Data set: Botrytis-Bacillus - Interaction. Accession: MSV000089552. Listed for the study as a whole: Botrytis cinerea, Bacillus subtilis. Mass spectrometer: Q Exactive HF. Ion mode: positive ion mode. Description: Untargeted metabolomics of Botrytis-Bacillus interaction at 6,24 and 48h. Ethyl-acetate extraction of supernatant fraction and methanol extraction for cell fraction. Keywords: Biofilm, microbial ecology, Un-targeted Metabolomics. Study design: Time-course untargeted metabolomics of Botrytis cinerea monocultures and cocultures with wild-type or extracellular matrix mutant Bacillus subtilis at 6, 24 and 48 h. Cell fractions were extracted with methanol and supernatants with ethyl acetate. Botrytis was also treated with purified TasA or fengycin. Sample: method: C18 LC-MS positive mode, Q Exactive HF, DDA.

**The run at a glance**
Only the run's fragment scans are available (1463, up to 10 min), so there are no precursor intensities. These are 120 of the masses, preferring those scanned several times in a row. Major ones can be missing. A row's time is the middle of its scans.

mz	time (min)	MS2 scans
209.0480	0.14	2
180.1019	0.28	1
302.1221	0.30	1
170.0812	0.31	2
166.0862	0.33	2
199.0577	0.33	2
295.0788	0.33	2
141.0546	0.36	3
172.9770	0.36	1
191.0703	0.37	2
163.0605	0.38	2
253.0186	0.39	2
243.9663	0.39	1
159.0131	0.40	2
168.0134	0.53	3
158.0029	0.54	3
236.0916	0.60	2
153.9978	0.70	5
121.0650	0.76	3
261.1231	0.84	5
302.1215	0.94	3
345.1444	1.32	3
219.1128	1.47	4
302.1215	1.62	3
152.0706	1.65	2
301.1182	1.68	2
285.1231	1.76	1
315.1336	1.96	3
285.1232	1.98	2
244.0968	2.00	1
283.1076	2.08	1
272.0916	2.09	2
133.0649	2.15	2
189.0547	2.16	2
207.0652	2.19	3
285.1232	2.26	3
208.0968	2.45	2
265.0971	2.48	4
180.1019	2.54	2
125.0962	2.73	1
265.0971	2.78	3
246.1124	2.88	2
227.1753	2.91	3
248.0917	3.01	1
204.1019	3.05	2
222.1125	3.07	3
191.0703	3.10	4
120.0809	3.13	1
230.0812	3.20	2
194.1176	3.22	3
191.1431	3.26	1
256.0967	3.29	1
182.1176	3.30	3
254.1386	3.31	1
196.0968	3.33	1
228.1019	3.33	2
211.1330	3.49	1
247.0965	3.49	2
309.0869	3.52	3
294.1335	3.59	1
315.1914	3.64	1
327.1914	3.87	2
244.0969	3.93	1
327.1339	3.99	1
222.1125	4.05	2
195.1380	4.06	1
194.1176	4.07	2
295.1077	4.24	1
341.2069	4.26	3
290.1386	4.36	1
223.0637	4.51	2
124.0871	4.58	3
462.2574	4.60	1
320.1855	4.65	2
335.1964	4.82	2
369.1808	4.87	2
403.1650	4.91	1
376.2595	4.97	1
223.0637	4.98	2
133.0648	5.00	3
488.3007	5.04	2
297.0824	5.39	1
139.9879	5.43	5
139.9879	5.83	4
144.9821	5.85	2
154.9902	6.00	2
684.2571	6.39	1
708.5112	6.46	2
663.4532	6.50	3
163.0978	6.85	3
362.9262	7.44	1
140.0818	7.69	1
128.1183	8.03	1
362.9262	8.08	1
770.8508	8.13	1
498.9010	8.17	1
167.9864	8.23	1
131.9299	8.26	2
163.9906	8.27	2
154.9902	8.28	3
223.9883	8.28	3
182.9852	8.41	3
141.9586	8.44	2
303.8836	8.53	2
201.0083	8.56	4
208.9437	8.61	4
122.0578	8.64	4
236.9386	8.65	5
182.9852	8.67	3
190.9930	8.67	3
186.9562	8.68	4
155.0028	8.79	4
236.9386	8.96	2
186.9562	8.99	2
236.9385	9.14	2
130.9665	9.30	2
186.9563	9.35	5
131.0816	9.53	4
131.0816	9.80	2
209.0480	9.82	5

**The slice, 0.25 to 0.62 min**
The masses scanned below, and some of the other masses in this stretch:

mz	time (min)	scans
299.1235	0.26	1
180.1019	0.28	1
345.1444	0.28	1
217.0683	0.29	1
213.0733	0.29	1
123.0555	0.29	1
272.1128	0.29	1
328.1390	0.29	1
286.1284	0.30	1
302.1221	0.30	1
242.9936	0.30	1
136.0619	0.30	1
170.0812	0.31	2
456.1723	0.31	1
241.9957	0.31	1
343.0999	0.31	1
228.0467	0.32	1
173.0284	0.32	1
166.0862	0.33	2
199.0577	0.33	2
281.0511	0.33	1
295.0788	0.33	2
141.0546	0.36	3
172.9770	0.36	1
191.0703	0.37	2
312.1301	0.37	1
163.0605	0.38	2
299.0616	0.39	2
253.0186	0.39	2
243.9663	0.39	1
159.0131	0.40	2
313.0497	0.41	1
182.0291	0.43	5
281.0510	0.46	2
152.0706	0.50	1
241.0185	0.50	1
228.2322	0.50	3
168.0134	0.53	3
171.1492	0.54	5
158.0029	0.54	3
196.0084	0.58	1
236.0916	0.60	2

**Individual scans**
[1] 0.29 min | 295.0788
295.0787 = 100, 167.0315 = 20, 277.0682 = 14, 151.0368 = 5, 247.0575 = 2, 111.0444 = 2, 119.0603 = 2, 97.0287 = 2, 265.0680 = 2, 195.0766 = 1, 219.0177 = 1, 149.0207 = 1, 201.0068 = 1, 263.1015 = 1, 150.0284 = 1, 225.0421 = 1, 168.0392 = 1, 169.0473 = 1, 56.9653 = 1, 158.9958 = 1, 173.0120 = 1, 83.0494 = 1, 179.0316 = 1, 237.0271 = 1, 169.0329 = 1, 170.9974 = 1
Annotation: Likely formula C12H16O7 ([M+Na]+, ion C12H16NaO7+).
Peaks: 97.0287 C5H5O2+ (loss of C7H11NaO5) | 111.0444 C6H7O2+ (loss of C6H9NaO5) | 149.0207 C6H6NaO3+ (loss of C6H10O4) | 151.0368 C6H8NaO3+ (loss of C6H8O4) | 167.0315 C6H8NaO4+ (loss of C6H8O3) | 247.0575 C11H12NaO5+ (loss of CH4O2) | 265.0680 C11H14NaO6+ (loss of CH2O) | 277.0682 C12H14NaO6+ (loss of H2O) | 295.0787 C12H16NaO7+ (precursor)

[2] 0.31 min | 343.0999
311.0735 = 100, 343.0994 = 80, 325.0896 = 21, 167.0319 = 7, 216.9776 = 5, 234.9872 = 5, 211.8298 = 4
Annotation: Likely formula C13H20O9 ([M+Na]+, ion C13H20NaO9+).
Peaks: 167.0319 C6H8NaO4+ (loss of C7H12O5) | 311.0735 C12H16NaO8+ (loss of CH4O) | 325.0896 C13H18NaO8+ (loss of H2O) | 343.0994 C13H20NaO9+ (precursor)

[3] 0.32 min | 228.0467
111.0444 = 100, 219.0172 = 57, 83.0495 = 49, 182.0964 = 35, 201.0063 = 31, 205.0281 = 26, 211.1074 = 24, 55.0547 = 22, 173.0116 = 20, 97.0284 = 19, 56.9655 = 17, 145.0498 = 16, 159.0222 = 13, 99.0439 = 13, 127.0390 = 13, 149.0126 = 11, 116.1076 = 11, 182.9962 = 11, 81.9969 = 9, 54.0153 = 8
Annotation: Fragments with one fitting formula: 145.0498 C6H9O4+, 127.0390 C6H7O3+, 99.0439 C5H7O2+, 97.0284 C5H5O2+.

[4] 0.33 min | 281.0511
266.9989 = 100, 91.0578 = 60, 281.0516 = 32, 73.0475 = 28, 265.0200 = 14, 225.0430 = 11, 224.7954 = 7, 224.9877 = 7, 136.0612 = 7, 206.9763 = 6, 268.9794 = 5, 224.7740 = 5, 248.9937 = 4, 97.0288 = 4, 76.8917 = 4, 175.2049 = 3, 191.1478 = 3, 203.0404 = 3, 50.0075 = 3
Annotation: Reads as siloxane background ion.

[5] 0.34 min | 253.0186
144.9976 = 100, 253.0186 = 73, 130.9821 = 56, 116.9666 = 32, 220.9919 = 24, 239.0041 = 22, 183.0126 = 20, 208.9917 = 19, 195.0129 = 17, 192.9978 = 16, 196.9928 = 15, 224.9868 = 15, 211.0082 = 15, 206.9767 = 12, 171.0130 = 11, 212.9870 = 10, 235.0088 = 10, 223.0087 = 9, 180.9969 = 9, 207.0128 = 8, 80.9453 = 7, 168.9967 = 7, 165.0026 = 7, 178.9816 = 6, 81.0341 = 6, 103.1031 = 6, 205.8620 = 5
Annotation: Precursor loses C2H4 to 224.9868, CH4O to 220.9919, C2H2O to 211.0082, C2H4O2 to 192.9978. Fragments with one fitting formula: 81.0341 C5H5O+.

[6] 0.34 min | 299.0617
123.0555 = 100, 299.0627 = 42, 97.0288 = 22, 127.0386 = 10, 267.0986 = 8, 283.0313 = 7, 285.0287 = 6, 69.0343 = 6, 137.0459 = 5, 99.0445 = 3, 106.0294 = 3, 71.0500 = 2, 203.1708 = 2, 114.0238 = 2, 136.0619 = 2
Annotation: Ranked ion formulas (unconfirmed): C13H16ClN2O2S+, score 0.51; C10H11N4O7+, score 0.09. The first would be C13H15ClN2O2S as [M+H]+. Under C13H16ClN2O2S+: fragments: 283.0313 C12H12ClN2O2S+, 123.0555 C6H7N2O+, 97.0288 C5H5O2+, 69.0343 C4H5O+.

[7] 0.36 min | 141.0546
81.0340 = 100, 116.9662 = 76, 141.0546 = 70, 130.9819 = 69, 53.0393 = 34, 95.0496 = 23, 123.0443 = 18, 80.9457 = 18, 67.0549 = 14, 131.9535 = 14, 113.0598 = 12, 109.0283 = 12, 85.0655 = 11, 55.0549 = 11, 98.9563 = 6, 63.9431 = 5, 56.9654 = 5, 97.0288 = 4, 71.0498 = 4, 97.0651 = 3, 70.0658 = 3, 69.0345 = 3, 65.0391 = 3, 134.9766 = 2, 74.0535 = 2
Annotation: Likely formula C7H8O3 ([M+H]+, ion C7H9O3+).
Peaks: 53.0393 C4H5+ (loss of C3H4O3) | 55.0549 C4H7+ (loss of C3H2O3) | 67.0549 C5H7+ (loss of C2H2O3) | 71.0498 C4H7O+ (loss of C3H2O2) | 81.0340 C5H5O+ (loss of C2H4O2) | 85.0655 C5H9O+ (loss of C2O2) | 95.0496 C6H7O+ (loss of CH2O2) | 97.0288 C5H5O2+ (loss of C2H4O) | 109.0283 C6H5O2+ (loss of CH4O) | 113.0598 C6H9O2+ (loss of CO) | 123.0443 C7H7O2+ (loss of H2O) | 141.0546 C7H9O3+ (precursor)
Ranked candidates for C7H8O3 [M+H]+: 1-acetyl-3-oxabicyclo[3.1.0]hexan-2-one, CC(=O)C12CC1COC2=O (8%) | 4-(2-oxopropyl)-2H-furan-5-one, CC(=O)CC1=CCOC1=O (5%) | 2-(2-oxopropyl)-2H-furan-5-one, CC(=O)CC1C=CC(=O)O1 (5%) | not listed (82%)

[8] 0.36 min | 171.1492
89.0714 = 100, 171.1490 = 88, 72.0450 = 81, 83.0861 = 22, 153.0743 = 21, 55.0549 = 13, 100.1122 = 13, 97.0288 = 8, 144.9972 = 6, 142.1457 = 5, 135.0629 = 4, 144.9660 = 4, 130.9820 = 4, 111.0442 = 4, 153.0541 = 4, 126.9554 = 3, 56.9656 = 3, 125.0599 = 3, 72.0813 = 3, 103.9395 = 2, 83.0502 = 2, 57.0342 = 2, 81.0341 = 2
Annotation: Likely formula C9H18N2O ([M+H]+, ion C9H19N2O+).
Peaks: 55.0549 C4H7+ (loss of C5H12N2O) | 72.0450 C3H6NO+ (loss of C6H13N) | 83.0861 C6H11+ (loss of C3H8N2O) | 89.0714 C3H9N2O+ (loss of C6H10) | 100.1122 C6H14N+ (loss of C3H5NO) | 171.1490 C9H19N2O+ (precursor)
Ranked candidates for C9H18N2O [M+H]+: 3-Cyclohexyl-1,1-dimethylurea, CN(C)C(=O)NC1CCCCC1 (24%) | not listed (76%)

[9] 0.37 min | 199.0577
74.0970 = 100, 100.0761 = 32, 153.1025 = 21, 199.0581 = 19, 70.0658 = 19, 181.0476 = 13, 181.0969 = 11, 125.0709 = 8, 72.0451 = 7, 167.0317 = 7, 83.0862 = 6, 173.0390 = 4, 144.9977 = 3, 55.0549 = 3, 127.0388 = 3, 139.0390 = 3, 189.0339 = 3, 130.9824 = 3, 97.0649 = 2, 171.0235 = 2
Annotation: Precursor loses H2O to 181.0476. Fragments with one fitting formula: 125.0709 C6H9N2O+.

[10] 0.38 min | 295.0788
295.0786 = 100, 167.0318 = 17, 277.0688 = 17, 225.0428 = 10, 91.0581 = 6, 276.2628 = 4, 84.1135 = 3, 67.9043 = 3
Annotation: Likely formula C12H16O7 ([M+Na]+, ion C12H16NaO7+).
Peaks: 167.0318 C6H8NaO4+ (loss of C6H8O3) | 277.0688 C12H14NaO6+ (loss of H2O) | 295.0786 C12H16NaO7+ (precursor)

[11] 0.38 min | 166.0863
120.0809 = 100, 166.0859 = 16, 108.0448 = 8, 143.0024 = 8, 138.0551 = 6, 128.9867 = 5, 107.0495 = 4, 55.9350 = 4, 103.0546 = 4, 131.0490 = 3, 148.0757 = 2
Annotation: Likely Phenylalanine, NC(Cc1ccccc1)C(=O)O (C9H11NO2, [M+H]+).
Peaks: 107.0495 C7H7O+ (loss of C2H5NO) | 108.0448 C6H6NO+ (loss of C3H6O) | 120.0809 C8H10N+ phenylalanine immonium | 138.0551 C7H8NO2+ (loss of C2H4) | 166.0859 C9H12NO2+ (precursor)
Ranked candidates for C9H11NO2 [M+H]+: Phenylalanine, NC(Cc1ccccc1)C(=O)O (76%) | not listed (24%)

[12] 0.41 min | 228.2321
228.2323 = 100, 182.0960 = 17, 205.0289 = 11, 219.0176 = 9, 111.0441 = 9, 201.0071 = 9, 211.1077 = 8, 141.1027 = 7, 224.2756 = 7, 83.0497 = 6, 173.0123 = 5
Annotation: Ion formula probably C14H30NO+. This scan alone may not settle the call.

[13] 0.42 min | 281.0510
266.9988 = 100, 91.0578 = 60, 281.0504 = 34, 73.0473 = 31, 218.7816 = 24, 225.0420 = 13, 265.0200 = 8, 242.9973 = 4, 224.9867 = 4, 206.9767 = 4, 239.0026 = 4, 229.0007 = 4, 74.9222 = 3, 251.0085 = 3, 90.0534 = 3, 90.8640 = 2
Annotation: Reads as siloxane background ion.

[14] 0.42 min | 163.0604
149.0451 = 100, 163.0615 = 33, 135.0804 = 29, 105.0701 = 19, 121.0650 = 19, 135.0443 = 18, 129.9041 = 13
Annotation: Reads as siloxane background ion.

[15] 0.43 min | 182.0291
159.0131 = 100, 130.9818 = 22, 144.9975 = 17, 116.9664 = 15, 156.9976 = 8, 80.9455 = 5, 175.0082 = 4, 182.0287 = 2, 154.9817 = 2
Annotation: Reads as inorganic or metal-containing ion. This scan alone may not settle the call.

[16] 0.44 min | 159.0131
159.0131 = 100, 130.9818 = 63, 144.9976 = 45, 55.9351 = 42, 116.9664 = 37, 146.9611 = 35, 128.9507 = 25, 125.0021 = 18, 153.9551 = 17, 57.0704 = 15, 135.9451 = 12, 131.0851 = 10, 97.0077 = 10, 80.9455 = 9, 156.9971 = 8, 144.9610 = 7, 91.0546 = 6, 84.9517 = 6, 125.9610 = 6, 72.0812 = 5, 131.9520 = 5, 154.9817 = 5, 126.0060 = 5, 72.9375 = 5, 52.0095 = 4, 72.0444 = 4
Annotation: Reads as inorganic or metal-containing ion.

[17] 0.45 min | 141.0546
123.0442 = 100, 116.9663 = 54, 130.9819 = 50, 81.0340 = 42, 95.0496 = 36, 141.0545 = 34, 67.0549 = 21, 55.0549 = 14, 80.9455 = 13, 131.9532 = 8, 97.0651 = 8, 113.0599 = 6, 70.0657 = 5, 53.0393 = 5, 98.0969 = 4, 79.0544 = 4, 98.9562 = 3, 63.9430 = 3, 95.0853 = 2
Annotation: Likely formula C7H8O3 ([M+H]+, ion C7H9O3+).
Peaks: 53.0393 C4H5+ (loss of C3H4O3) | 55.0549 C4H7+ (loss of C3H2O3) | 67.0549 C5H7+ (loss of C2H2O3) | 81.0340 C5H5O+ (loss of C2H4O2) | 95.0496 C6H7O+ (loss of CH2O2) | 97.0651 C6H9O+ (loss of CO2) | 113.0599 C6H9O2+ (loss of CO) | 123.0442 C7H7O2+ (loss of H2O) | 141.0545 C7H9O3+ (precursor)
Ranked candidates for C7H8O3 [M+H]+: 1-acetyl-3-oxabicyclo[3.1.0]hexan-2-one, CC(=O)C12CC1COC2=O (8%) | 4-(2-oxopropyl)-2H-furan-5-one, CC(=O)CC1=CCOC1=O (5%) | 2-(2-oxopropyl)-2H-furan-5-one, CC(=O)CC1C=CC(=O)O1 (5%) | not listed (82%)

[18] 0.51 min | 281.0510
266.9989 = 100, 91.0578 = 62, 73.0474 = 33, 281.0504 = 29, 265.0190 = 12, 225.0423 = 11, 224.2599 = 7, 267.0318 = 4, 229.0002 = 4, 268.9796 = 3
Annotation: Reads as siloxane background ion.

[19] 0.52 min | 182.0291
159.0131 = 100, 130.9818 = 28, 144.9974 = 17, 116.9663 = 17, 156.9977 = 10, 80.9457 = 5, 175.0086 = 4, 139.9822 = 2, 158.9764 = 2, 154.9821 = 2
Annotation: Reads as inorganic or metal-containing ion. This scan alone may not settle the call.

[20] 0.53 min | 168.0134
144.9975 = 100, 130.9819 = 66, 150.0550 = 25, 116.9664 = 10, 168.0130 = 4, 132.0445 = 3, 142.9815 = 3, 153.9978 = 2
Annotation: Reads as inorganic or metal-containing ion. This scan alone may not settle the call.

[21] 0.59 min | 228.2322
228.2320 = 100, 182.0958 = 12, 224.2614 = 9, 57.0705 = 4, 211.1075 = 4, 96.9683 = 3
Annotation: Ion formula probably C14H30NO+. This scan alone may not settle the call.

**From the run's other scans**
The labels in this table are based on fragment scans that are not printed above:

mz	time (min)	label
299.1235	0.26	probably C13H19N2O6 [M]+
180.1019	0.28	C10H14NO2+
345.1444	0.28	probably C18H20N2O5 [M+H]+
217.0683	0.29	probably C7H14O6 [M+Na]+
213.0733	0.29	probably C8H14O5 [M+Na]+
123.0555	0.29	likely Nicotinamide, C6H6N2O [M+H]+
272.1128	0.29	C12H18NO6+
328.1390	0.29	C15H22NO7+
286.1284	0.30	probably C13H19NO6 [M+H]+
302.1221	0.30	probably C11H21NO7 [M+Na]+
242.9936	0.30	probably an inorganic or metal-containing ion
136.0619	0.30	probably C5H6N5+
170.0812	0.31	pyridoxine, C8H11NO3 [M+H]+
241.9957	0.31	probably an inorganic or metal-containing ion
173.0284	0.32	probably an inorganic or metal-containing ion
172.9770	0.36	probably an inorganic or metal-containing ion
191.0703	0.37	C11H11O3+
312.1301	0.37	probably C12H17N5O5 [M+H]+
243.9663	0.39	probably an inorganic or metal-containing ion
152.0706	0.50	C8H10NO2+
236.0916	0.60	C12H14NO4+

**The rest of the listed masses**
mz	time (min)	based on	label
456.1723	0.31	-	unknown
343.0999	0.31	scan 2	probably C13H20O9 [M+Na]+
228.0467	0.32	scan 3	unknown
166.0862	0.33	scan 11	likely Phenylalanine, C9H11NO2 [M+H]+
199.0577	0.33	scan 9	unknown
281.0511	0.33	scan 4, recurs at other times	probably a siloxane background ion (perhaps background, or a peak's tail)
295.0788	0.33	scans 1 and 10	probably C12H16O7 [M+Na]+
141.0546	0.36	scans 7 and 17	probably C7H8O3 [M+H]+
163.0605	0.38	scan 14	probably a siloxane background ion
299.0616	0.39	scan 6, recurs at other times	unknown (perhaps background, or a peak's tail)
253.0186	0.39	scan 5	unknown
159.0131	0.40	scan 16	probably an inorganic or metal-containing ion
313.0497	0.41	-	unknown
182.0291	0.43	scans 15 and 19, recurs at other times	probably an inorganic or metal-containing ion (perhaps background, or a peak's tail)
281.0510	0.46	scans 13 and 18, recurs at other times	probably a siloxane background ion (perhaps background, or a peak's tail)
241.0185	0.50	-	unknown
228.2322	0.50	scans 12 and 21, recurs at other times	tentatively C14H30NO+ (perhaps background, or a peak's tail)
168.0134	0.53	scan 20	probably an inorganic or metal-containing ion
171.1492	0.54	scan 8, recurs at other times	probably C9H18N2O [M+H]+ (perhaps background, or a peak's tail)
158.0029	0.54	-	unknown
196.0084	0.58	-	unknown